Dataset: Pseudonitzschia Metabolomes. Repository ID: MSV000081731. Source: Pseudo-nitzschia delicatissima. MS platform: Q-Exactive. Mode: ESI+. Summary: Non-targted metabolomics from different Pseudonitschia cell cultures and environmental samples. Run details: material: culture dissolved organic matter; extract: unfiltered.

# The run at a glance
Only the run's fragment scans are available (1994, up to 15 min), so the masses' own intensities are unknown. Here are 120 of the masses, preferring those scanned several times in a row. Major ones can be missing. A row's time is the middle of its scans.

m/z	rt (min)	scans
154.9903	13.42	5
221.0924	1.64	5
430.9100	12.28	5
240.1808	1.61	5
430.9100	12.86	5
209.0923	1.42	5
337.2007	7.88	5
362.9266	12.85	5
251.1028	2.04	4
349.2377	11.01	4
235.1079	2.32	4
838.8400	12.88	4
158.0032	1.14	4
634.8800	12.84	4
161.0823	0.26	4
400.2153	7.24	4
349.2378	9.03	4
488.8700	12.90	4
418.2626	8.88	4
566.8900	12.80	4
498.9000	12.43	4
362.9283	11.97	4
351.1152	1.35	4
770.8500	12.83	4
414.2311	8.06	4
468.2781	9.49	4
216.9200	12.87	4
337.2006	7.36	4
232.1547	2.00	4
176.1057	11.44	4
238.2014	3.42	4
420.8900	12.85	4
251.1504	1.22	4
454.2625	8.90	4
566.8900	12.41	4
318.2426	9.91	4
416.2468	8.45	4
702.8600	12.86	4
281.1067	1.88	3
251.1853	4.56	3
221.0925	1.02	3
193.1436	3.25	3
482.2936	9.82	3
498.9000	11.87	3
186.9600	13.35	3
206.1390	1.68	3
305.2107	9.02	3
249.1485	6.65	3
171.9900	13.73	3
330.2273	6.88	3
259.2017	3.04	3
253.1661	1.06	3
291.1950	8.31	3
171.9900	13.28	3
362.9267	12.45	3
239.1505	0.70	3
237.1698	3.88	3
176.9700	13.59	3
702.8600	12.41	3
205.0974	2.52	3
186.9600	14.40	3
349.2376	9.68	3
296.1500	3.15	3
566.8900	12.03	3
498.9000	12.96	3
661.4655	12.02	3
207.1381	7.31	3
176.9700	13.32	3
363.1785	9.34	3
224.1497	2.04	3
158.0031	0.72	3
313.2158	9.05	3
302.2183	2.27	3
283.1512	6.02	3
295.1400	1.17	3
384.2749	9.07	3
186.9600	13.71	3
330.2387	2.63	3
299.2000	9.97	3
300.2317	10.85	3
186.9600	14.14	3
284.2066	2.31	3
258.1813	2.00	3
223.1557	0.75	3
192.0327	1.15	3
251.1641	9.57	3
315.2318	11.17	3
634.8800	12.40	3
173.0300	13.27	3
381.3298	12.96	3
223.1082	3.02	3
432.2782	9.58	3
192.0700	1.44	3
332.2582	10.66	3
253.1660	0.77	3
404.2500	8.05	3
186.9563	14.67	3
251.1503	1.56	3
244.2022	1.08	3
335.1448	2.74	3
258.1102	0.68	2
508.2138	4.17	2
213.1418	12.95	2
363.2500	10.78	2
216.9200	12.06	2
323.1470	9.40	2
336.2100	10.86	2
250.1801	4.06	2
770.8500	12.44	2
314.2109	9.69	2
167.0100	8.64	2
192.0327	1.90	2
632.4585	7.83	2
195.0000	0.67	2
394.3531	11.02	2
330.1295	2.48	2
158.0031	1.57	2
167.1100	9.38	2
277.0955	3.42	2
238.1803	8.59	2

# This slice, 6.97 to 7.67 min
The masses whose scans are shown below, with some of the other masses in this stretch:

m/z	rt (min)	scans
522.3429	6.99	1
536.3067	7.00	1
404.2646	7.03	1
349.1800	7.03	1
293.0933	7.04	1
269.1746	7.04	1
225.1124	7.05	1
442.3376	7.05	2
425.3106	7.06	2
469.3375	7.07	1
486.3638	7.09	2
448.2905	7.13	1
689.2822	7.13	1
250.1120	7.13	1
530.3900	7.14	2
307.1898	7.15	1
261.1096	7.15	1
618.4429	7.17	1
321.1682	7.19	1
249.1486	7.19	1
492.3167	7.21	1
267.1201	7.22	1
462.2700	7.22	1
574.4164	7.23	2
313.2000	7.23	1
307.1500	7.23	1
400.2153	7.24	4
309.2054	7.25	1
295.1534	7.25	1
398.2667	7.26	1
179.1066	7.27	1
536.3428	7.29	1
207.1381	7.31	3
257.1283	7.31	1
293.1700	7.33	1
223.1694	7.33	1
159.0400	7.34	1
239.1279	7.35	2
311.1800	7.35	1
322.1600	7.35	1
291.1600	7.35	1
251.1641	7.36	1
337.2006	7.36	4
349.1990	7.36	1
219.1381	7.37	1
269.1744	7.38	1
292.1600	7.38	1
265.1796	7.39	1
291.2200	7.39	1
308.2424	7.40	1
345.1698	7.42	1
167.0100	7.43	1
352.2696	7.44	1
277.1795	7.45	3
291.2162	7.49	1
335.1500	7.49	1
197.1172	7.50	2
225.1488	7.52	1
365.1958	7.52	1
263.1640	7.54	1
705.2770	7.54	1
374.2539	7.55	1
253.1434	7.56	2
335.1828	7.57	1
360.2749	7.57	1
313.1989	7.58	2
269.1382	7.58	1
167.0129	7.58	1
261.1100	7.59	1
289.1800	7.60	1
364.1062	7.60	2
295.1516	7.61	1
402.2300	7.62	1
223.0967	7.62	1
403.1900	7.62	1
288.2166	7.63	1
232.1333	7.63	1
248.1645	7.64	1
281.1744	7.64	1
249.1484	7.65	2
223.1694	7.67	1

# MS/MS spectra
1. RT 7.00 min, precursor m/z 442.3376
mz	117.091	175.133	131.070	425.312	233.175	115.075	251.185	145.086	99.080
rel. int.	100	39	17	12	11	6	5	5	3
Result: [M+NH4]+ of C21H44O8, probably PPG (7), CC(O)COC(C)COC(C)COC(C)COC(C)COC(C)COC(C)CO. Confidence 0.75. Likely class: Organooxygen compounds.
Assigned peaks: 115.075: C6H11O2+ | 117.091: C6H13O2+ | 131.070: C6H11O3+ | 145.086: C7H13O3+ | 175.133: C9H19O3+ | 233.175: C12H25O4+ | 251.185: C12H27O5+ | 425.312: C21H45O8+
Chance of each structure for C21H44O8 [M+NH4]+: PPG (7), CC(O)COC(C)COC(C)COC(C)COC(C)COC(C)COC(C)CO (0.75) | CC(O)COCC(C)OCC(C)OCC(C)OCC(C)OCC(C)OCC(C)O (0.04) | none of these (0.21)

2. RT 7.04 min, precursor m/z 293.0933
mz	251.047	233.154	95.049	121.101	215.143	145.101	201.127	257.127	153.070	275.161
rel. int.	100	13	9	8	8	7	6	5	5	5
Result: Mass differences fit C3H6 to 251.047. By mass alone: 145.101 C11H13+, 121.101 C9H13+, 95.049 C6H7O+.

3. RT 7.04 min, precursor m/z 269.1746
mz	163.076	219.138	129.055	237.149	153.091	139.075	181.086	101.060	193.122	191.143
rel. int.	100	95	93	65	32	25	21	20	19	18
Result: The ion is C15H25O4+. Confidence 0.99.
Assigned peaks: 101.060: C5H9O2+ | 129.055: C6H9O3+ | 139.075: C8H11O2+ | 153.091: C9H13O2+ | 181.086: C10H13O3+ | 191.143: C13H19O+ | 193.122: C12H17O2+ | 219.138: C14H19O2+ | 237.149: C14H21O3+

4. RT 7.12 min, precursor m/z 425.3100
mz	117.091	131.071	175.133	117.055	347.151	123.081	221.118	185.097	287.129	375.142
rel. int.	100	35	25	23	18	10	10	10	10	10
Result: Appears at about the same time as scan 1, and together they fit one molecule, C21H44O8, as [M+NH4]+ there and [M+H]+ here. [M+H]+ of C21H44O8, probably PPG (7), CC(O)COC(C)COC(C)COC(C)COC(C)COC(C)COC(C)CO. Confidence 0.79.
Assigned peaks: 117.055: C5H9O3+ | 117.091: C6H13O2+ | 123.081: C8H11O+ | 131.071: C6H11O3+ | 175.133: C9H19O3+ | 185.097: C13H13O+ | 221.118: C13H17O3+
Chance of each structure for C21H44O8 [M+H]+: PPG (7), CC(O)COC(C)COC(C)COC(C)COC(C)COC(C)COC(C)CO (0.79) | none of these (0.21)

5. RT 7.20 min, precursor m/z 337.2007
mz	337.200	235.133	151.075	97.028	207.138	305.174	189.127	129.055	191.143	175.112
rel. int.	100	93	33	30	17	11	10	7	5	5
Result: The ion is C19H29O5+. Confidence 1.00.
Assigned peaks: 97.028: C5H5O2+ | 129.055: C6H9O3+ | 151.075: C9H11O2+ | 175.112: C12H15O+ | 189.127: C13H17O+ | 191.143: C13H19O+ | 207.138: C13H19O2+ | 235.133: C14H19O3+ | 305.174: C18H25O4+ | 337.200: C19H29O5+ (precursor)

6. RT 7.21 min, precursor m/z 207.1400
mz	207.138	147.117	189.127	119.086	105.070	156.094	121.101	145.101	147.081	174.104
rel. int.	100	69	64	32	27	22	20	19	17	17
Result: The ion is C13H19O2+. Confidence 0.92.
Assigned peaks: 105.070: C8H9+ | 119.086: C9H11+ | 121.101: C9H13+ | 145.101: C11H13+ | 147.081: C10H11O+ | 147.117: C11H15+ | 156.094: C12H12+• | 174.104: C12H14O+• | 189.127: C13H17O+ | 207.138: C13H19O2+ (precursor)

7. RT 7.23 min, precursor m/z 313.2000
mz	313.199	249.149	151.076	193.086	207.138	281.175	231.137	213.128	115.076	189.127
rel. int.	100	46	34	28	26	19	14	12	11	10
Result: Mass differences fit CH4O to 281.175. Tentative formulas, best first: C17H29O5+, score 0.60. If C17H29O5+: assigned ions: 281.175 C16H25O4+, 249.149 C15H21O3+, 231.137 C15H19O2+, 213.128 C15H17O+, 207.138 C13H19O2+, 151.076 C9H11O2+, 115.076 C6H11O2+.

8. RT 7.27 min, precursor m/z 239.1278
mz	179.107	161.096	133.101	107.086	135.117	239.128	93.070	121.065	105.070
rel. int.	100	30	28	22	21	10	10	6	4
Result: Ion C13H19O4+, likely [M+H]+ of C13H18O4; structure open. Confidence 0.98.
Assigned peaks: 93.070: C7H9+ | 105.070: C8H9+ | 107.086: C8H11+ | 121.065: C8H9O+ | 133.101: C10H13+ | 135.117: C10H15+ | 161.096: C11H13O+ | 179.107: C11H15O2+ | 239.128: C13H19O4+ (precursor)
Chance of each structure for C13H18O4 [M+H]+: CC(=O)OC1CC(C)(C)C2=CC(=O)OC2(C)C1 (in silico) (0.17) | CC(=O)OC1CCC2(C)OC(=O)C=C2C1(C)C (0.08) | none of these (0.75)

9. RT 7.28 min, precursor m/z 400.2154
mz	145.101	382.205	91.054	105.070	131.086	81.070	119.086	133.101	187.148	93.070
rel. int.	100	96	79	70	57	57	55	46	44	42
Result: The ion is C20H34NO5S+. Confidence 0.96.
Assigned peaks: 81.070: C6H9+ | 91.054: C7H7+ | 93.070: C7H9+ | 105.070: C8H9+ | 119.086: C9H11+ | 131.086: C10H11+ | 133.101: C10H13+ | 145.101: C11H13+ | 187.148: C14H19+ | 382.205: C20H32NO4S+

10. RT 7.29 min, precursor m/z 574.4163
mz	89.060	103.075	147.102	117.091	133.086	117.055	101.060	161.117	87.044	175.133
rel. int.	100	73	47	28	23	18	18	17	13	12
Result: Ion C27H60NO11+, likely [M+NH4]+ of C27H56O11; structure open. Confidence 0.96. Likely class: Organooxygen compounds.
Assigned peaks: 87.044: C4H7O2+ | 89.060: C4H9O2+ | 101.060: C5H9O2+ | 103.075: C5H11O2+ | 117.055: C5H9O3+ | 117.091: C6H13O2+ | 133.086: C6H13O3+ | 147.102: C7H15O3+ | 161.117: C8H17O3+ | 175.133: C9H19O3+

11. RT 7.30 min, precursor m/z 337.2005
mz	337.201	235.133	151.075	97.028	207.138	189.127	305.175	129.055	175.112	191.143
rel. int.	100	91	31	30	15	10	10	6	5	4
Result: Ion C19H29O5+, likely [M+H]+ of C19H28O5; structure open. Confidence 0.83.
Assigned peaks: 97.028: C5H5O2+ | 129.055: C6H9O3+ | 151.075: C9H11O2+ | 175.112: C12H15O+ | 189.127: C13H17O+ | 191.143: C13H19O+ | 207.138: C13H19O2+ | 235.133: C14H19O3+ | 305.175: C18H25O4+ | 337.201: C19H29O5+ (precursor)

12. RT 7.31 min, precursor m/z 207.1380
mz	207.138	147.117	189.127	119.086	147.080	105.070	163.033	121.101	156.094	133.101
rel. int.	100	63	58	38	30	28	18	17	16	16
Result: The ion is C13H19O2+. Confidence 1.00.
Assigned peaks: 105.070: C8H9+ | 119.086: C9H11+ | 121.101: C9H13+ | 133.101: C10H13+ | 147.080: C10H11O+ | 147.117: C11H15+ | 156.094: C12H12+• | 189.127: C13H17O+ | 207.138: C13H19O2+ (precursor)

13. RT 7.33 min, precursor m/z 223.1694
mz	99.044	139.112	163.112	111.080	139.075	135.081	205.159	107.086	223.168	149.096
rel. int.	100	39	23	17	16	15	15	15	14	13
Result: The ion is C14H23O2+. Confidence 1.00.
Assigned peaks: 99.044: C5H7O2+ | 107.086: C8H11+ | 111.080: C7H11O+ | 135.081: C9H11O+ | 139.075: C8H11O2+ | 139.112: C9H15O+ | 149.096: C10H13O+ | 163.112: C11H15O+ | 205.159: C14H21O+ | 223.168: C14H23O2+ (precursor)

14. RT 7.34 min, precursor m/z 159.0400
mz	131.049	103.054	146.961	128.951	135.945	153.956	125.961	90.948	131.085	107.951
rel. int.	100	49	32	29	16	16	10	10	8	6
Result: By mass alone: 103.054 C8H7+.

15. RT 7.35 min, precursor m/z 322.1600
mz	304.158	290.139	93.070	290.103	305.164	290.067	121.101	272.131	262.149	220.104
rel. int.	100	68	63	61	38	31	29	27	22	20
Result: By mass alone: 121.101 C9H13+, 93.070 C7H9+.

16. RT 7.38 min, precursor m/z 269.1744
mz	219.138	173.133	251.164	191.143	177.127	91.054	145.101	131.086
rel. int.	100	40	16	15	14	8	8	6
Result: Ion C15H25O4+, likely [M+H]+ of C15H24O4; structure open. Confidence 0.97.
Assigned peaks: 91.054: C7H7+ | 131.086: C10H11+ | 145.101: C11H13+ | 173.133: C13H17+ | 177.127: C12H17O+ | 191.143: C13H19O+ | 219.138: C14H19O2+ | 251.164: C15H23O3+

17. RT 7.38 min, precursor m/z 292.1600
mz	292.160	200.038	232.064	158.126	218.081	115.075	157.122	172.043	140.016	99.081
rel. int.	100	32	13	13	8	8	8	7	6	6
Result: Not annotated.

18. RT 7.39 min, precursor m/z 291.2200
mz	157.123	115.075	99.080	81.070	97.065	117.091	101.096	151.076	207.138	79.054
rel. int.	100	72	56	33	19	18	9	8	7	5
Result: By mass alone: 101.096 C6H13O+, 99.080 C6H11O+, 81.070 C6H9+.

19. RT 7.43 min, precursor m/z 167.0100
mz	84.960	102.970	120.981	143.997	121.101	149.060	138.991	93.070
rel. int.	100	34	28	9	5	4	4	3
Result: Probably not a sample metabolite as such: calcium adduct ion, CaC3H8N2O2Na+. Confidence 0.86.

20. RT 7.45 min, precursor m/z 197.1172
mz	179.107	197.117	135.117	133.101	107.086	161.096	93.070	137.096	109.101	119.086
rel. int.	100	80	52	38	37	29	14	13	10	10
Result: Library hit: Loliolide; C11H16O3; [M+H]+; CC1(C)CC(O)CC2(C)OC(=O)C=C12. Class: Organoheterocyclic compounds > Benzofurans.
Assigned peaks: 93.070: C7H9+ | 107.086: C8H11+ | 109.101: C8H13+ | 119.086: C9H11+ | 133.101: C10H13+ | 135.117: C10H15+ | 137.096: C9H13O+ | 161.096: C11H13O+ | 179.107: C11H15O2+ | 197.117: C11H17O3+ (precursor)

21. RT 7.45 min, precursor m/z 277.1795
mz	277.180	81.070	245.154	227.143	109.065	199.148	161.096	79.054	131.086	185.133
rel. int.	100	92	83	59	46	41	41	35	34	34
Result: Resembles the [M+H-H2O]+ spectrum of 12,15-dihydroxy-7-methyl-8-oxabicyclo[11.3.0]hexadeca-2,10-dien-9-one (CC1CCCC=CC2CC(O)CC2C(O)C=CC(=O)O1, m/z 263.1642); the precursor differs by +CH2. 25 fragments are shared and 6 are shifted. That gives C17H25O3+. The scaffold is a hypothesis.
Assigned peaks: 79.054: C6H7+ | 81.070: C6H9+ | 109.065: C7H9O+ | 131.086: C10H11+ | 161.096: C11H13O+ | 185.133: C14H17+ | 199.148: C15H19+ | 227.143: C16H19O+ | 245.154: C16H21O2+ | 277.180: C17H25O3+ (precursor)

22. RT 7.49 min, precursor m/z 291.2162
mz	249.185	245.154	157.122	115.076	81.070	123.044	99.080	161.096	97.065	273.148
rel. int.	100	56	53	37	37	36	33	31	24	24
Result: Tentative composition C15H31O5+. This scan alone may not settle the call. Confidence 0.80.
Assigned peaks: 81.070: C6H9+ | 97.065: C6H9O+ | 99.080: C6H11O+ | 115.076: C6H11O2+ | 123.044: C7H7O2+ | 157.122: C9H17O2+
Chance of each structure for C15H30O5 [M+H]+: C=CCOCC(C)OCC(C)OCC(C)OCC(C)O (0.23) | C=CCOCC(CC)(CO)COCC(CC)(CO)CO (0.17) | none of these (0.60)

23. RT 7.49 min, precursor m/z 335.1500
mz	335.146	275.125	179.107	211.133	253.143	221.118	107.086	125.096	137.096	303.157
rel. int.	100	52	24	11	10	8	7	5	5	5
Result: By mass alone: 137.096 C9H13O+, 125.096 C8H13O+, 107.086 C8H11+.

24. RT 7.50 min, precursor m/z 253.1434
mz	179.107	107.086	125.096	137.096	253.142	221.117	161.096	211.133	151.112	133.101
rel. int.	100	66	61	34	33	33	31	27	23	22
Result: The ion is C14H21O4+. Confidence 1.00.
Assigned peaks: 107.086: C8H11+ | 125.096: C8H13O+ | 133.101: C10H13+ | 137.096: C9H13O+ | 151.112: C10H15O+ | 161.096: C11H13O+ | 179.107: C11H15O2+ | 211.133: C12H19O3+ | 221.117: C13H17O3+ | 253.142: C14H21O4+ (precursor)

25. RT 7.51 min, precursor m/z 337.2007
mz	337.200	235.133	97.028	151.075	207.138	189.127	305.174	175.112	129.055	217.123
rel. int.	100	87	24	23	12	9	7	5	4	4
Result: Ion C19H29O5+, likely [M+H]+ of C19H28O5; structure open. Confidence 0.83.
Assigned peaks: 97.028: C5H5O2+ | 129.055: C6H9O3+ | 151.075: C9H11O2+ | 175.112: C12H15O+ | 189.127: C13H17O+ | 207.138: C13H19O2+ | 217.123: C14H17O2+ | 235.133: C14H19O3+ | 305.174: C18H25O4+ | 337.200: C19H29O5+ (precursor)

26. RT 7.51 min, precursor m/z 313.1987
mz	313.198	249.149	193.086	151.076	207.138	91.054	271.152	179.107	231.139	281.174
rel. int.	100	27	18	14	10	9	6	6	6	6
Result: Mass differences fit C3H6 to 271.152. By mass alone: 91.054 C7H7+.

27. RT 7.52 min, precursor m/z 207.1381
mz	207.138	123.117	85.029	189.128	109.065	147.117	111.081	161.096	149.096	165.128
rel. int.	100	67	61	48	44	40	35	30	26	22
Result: The ion is C13H19O2+. Confidence 0.99.
Assigned peaks: 85.029: C4H5O2+ | 109.065: C7H9O+ | 111.081: C7H11O+ | 123.117: C9H15+ | 147.117: C11H15+ | 149.096: C10H13O+ | 161.096: C11H13O+ | 165.128: C11H17O+ | 189.128: C13H17O+ | 207.138: C13H19O2+ (precursor)

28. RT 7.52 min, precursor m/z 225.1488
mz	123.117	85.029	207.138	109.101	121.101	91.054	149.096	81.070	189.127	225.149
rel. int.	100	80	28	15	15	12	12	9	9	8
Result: The ion is C13H21O3+. Confidence 1.00.
Assigned peaks: 81.070: C6H9+ | 85.029: C4H5O2+ | 91.054: C7H7+ | 109.101: C8H13+ | 121.101: C9H13+ | 123.117: C9H15+ | 149.096: C10H13O+ | 189.127: C13H17O+ | 207.138: C13H19O2+ | 225.149: C13H21O3+ (precursor)

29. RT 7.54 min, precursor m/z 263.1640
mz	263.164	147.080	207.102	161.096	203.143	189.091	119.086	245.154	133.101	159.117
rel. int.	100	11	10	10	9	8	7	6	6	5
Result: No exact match. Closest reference: Terrecyclic Acid, C=C1C(=O)CC2C3CCC(C(=O)O)C12CC3(C)C ([M+H]+ 249.1485), shifted by +14.0157 (+CH2). (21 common, 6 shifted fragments) Formula C16H22O3, [M+H]+. Treat the relationship as a lead only.
Assigned peaks: 119.086: C9H11+ | 133.101: C10H13+ | 147.080: C10H11O+ | 159.117: C12H15+ | 161.096: C11H13O+ | 189.091: C12H13O2+ | 203.143: C14H19O+ | 207.102: C12H15O3+ | 245.154: C16H21O2+ | 263.164: C16H23O3+ (precursor)

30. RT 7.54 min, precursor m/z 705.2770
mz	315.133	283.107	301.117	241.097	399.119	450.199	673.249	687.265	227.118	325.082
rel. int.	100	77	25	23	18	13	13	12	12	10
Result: Ion C36H41N4O11+, likely [M+H]+ of C36H40N4O11; structure open. Confidence 0.85.
Assigned peaks: 227.118: C14H15N2O+ | 241.097: C14H13N2O2+ | 283.107: C16H15N2O3+ | 301.117: C16H17N2O4+ | 315.133: C17H19N2O4+ | 325.082: C17H13N2O5+ | 399.119: C20H19N2O7+ | 450.199: C19H32NO11+ | 673.249: C35H37N4O10+ | 687.265: C36H39N4O10+

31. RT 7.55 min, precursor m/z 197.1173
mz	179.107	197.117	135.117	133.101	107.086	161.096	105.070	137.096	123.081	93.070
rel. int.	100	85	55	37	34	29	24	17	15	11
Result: [M+H]+ of Loliolide (C11H16O3); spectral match. CC1(C)CC(O)CC2(C)OC(=O)C=C12. (Organoheterocyclic compounds / Benzofurans).
Assigned peaks: 93.070: C7H9+ | 105.070: C8H9+ | 107.086: C8H11+ | 123.081: C8H11O+ | 133.101: C10H13+ | 135.117: C10H15+ | 137.096: C9H13O+ | 161.096: C11H13O+ | 179.107: C11H15O2+ | 197.117: C11H17O3+ (precursor)

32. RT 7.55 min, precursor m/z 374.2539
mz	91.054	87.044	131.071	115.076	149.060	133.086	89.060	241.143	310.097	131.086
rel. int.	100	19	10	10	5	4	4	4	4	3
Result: Ion C19H36NO6+, likely [M+NH4]+ of C19H32O6; structure open. Confidence 0.95. Likely class: Benzene and substituted derivatives.
Assigned peaks: 87.044: C4H7O2+ | 89.060: C4H9O2+ | 91.054: C7H7+ | 115.076: C6H11O2+ | 131.071: C6H11O3+ | 133.086: C6H13O3+ | 149.060: C9H9O2+

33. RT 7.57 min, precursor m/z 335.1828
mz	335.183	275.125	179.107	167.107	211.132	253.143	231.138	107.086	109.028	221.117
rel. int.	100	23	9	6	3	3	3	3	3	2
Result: Tentative composition C17H28NaO5+. This scan alone may not settle the call. Confidence 0.85.
Assigned peaks: 107.086: C8H11+ | 109.028: C6H5O2+ | 167.107: C10H15O2+ | 179.107: C11H15O2+ | 211.132: C12H19O3+ | 221.117: C13H17O3+ | 231.138: C15H19O2+ | 253.143: C14H21O4+ | 275.125: C14H20NaO4+ | 335.183: C17H28NaO5+ (precursor)

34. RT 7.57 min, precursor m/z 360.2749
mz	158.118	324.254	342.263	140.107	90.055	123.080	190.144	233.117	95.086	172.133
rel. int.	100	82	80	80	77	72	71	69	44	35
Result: Ion C19H38NO5+, likely [M+H]+ of C19H37NO5; structure open. Confidence 0.84.
Assigned peaks: 90.055: C3H8NO2+ | 95.086: C7H11+ | 123.080: C8H11O+ | 140.107: C8H14NO+ | 158.118: C8H16NO2+ | 172.133: C9H18NO2+ | 190.144: C9H20NO3+ | 324.254: C19H34NO3+ | 342.263: C19H36NO4+

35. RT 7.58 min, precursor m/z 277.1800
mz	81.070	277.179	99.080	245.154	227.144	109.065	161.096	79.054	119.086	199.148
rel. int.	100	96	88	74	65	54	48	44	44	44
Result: The ion is C17H25O3+. Confidence 1.00.
Assigned peaks: 79.054: C6H7+ | 81.070: C6H9+ | 99.080: C6H11O+ | 109.065: C7H9O+ | 119.086: C9H11+ | 161.096: C11H13O+ | 199.148: C15H19+ | 227.144: C16H19O+ | 245.154: C16H21O2+ | 277.179: C17H25O3+ (precursor)

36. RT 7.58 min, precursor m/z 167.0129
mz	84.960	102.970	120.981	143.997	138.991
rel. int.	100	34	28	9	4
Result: Reads as inorganic or metal-containing ion. Confidence 0.80.

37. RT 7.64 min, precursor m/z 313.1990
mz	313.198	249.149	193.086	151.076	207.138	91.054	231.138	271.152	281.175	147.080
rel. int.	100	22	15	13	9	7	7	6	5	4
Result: Mass differences fit C3H6 to 271.152. By mass alone: 91.054 C7H7+.

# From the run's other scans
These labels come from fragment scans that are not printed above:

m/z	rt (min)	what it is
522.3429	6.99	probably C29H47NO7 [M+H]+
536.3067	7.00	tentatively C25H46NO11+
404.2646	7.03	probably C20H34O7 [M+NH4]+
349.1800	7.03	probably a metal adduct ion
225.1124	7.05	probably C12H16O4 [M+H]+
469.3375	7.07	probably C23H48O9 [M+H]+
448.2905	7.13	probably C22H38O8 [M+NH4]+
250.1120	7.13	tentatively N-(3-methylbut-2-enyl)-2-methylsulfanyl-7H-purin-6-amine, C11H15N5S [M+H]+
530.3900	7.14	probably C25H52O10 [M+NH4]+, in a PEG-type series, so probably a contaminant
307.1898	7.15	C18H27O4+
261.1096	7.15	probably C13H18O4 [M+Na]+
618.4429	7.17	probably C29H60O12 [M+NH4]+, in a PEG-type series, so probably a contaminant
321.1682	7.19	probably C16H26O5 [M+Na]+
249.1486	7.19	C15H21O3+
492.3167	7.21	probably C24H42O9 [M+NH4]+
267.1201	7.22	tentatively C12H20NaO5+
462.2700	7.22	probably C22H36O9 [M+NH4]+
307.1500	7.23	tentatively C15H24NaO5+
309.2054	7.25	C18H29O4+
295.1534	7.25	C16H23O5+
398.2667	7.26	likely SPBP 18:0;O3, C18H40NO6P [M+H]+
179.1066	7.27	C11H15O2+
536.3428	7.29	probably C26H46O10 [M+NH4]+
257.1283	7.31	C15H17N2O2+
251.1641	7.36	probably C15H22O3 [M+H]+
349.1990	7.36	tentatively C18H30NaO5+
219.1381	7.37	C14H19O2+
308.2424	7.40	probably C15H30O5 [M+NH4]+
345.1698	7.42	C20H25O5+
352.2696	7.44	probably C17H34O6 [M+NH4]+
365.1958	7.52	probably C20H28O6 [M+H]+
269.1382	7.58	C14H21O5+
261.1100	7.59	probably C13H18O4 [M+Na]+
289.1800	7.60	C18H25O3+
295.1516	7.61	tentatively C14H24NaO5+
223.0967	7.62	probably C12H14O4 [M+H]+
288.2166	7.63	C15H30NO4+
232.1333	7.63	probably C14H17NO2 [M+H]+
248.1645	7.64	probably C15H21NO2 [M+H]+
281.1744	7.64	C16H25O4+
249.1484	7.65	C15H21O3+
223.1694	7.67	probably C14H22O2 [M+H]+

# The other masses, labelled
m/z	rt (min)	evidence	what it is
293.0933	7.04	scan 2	unknown
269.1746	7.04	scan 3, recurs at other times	C15H25O4+ (perhaps background, or a peak's tail)
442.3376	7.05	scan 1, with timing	probably [M+NH4]+ of the molecule that gives 425.3106 (likely PPG (7)), usually a lab contaminant
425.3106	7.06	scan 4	likely PPG (7), C21H44O8 [M+H]+, usually a lab contaminant
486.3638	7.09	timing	probably [M+NH4]+ of the molecule that gives 469.3375 (C23H48O9)
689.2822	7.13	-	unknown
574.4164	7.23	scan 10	probably C27H56O11 [M+NH4]+, in a PEG-type series, so probably a contaminant
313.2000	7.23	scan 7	unknown
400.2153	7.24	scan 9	C20H34NO5S+
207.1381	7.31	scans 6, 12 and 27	C13H19O2+
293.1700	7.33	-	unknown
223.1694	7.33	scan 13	C14H23O2+
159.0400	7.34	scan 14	unknown
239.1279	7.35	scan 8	probably C13H18O4 [M+H]+
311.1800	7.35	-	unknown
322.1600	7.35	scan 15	unknown
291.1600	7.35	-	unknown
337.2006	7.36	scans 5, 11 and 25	probably C19H28O5 [M+H]+
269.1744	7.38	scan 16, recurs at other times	probably C15H24O4 [M+H]+ (perhaps background, or a peak's tail)
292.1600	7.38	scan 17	unknown
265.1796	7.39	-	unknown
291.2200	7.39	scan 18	unknown
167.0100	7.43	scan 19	probably a calcium adduct ion
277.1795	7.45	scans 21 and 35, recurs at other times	C17H25O3+ (perhaps background, or a peak's tail)
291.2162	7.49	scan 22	tentatively C15H31O5+
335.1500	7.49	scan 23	unknown
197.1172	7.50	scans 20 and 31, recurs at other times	putatively Loliolide, C11H16O3 [M+H]+ (perhaps background, or a peak's tail)
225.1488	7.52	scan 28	C13H21O3+
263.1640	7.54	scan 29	probably C16H22O3 [M+H]+
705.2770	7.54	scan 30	probably C36H40N4O11 [M+H]+
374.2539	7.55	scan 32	probably C19H32O6 [M+NH4]+
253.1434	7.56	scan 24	C14H21O4+
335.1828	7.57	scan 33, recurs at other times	tentatively C17H28NaO5+ (perhaps background, or a peak's tail)
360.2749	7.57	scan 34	probably C19H37NO5 [M+H]+
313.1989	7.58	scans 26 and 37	unknown
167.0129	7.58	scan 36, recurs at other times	probably an inorganic or metal-containing ion (perhaps background, or a peak's tail)
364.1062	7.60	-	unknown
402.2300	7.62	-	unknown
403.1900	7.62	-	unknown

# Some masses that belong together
- At 7.06 min, 2 masses probably come from one molecule, likely PPG (7) (C21H44O8), usually a lab contaminant: 425.3106 [M+H]+ and 442.3376 [M+NH4]+.
- At 7.07 min, 2 masses probably come from one molecule, C23H48O9: 469.3375 [M+H]+ and 486.3638 [M+NH4]+.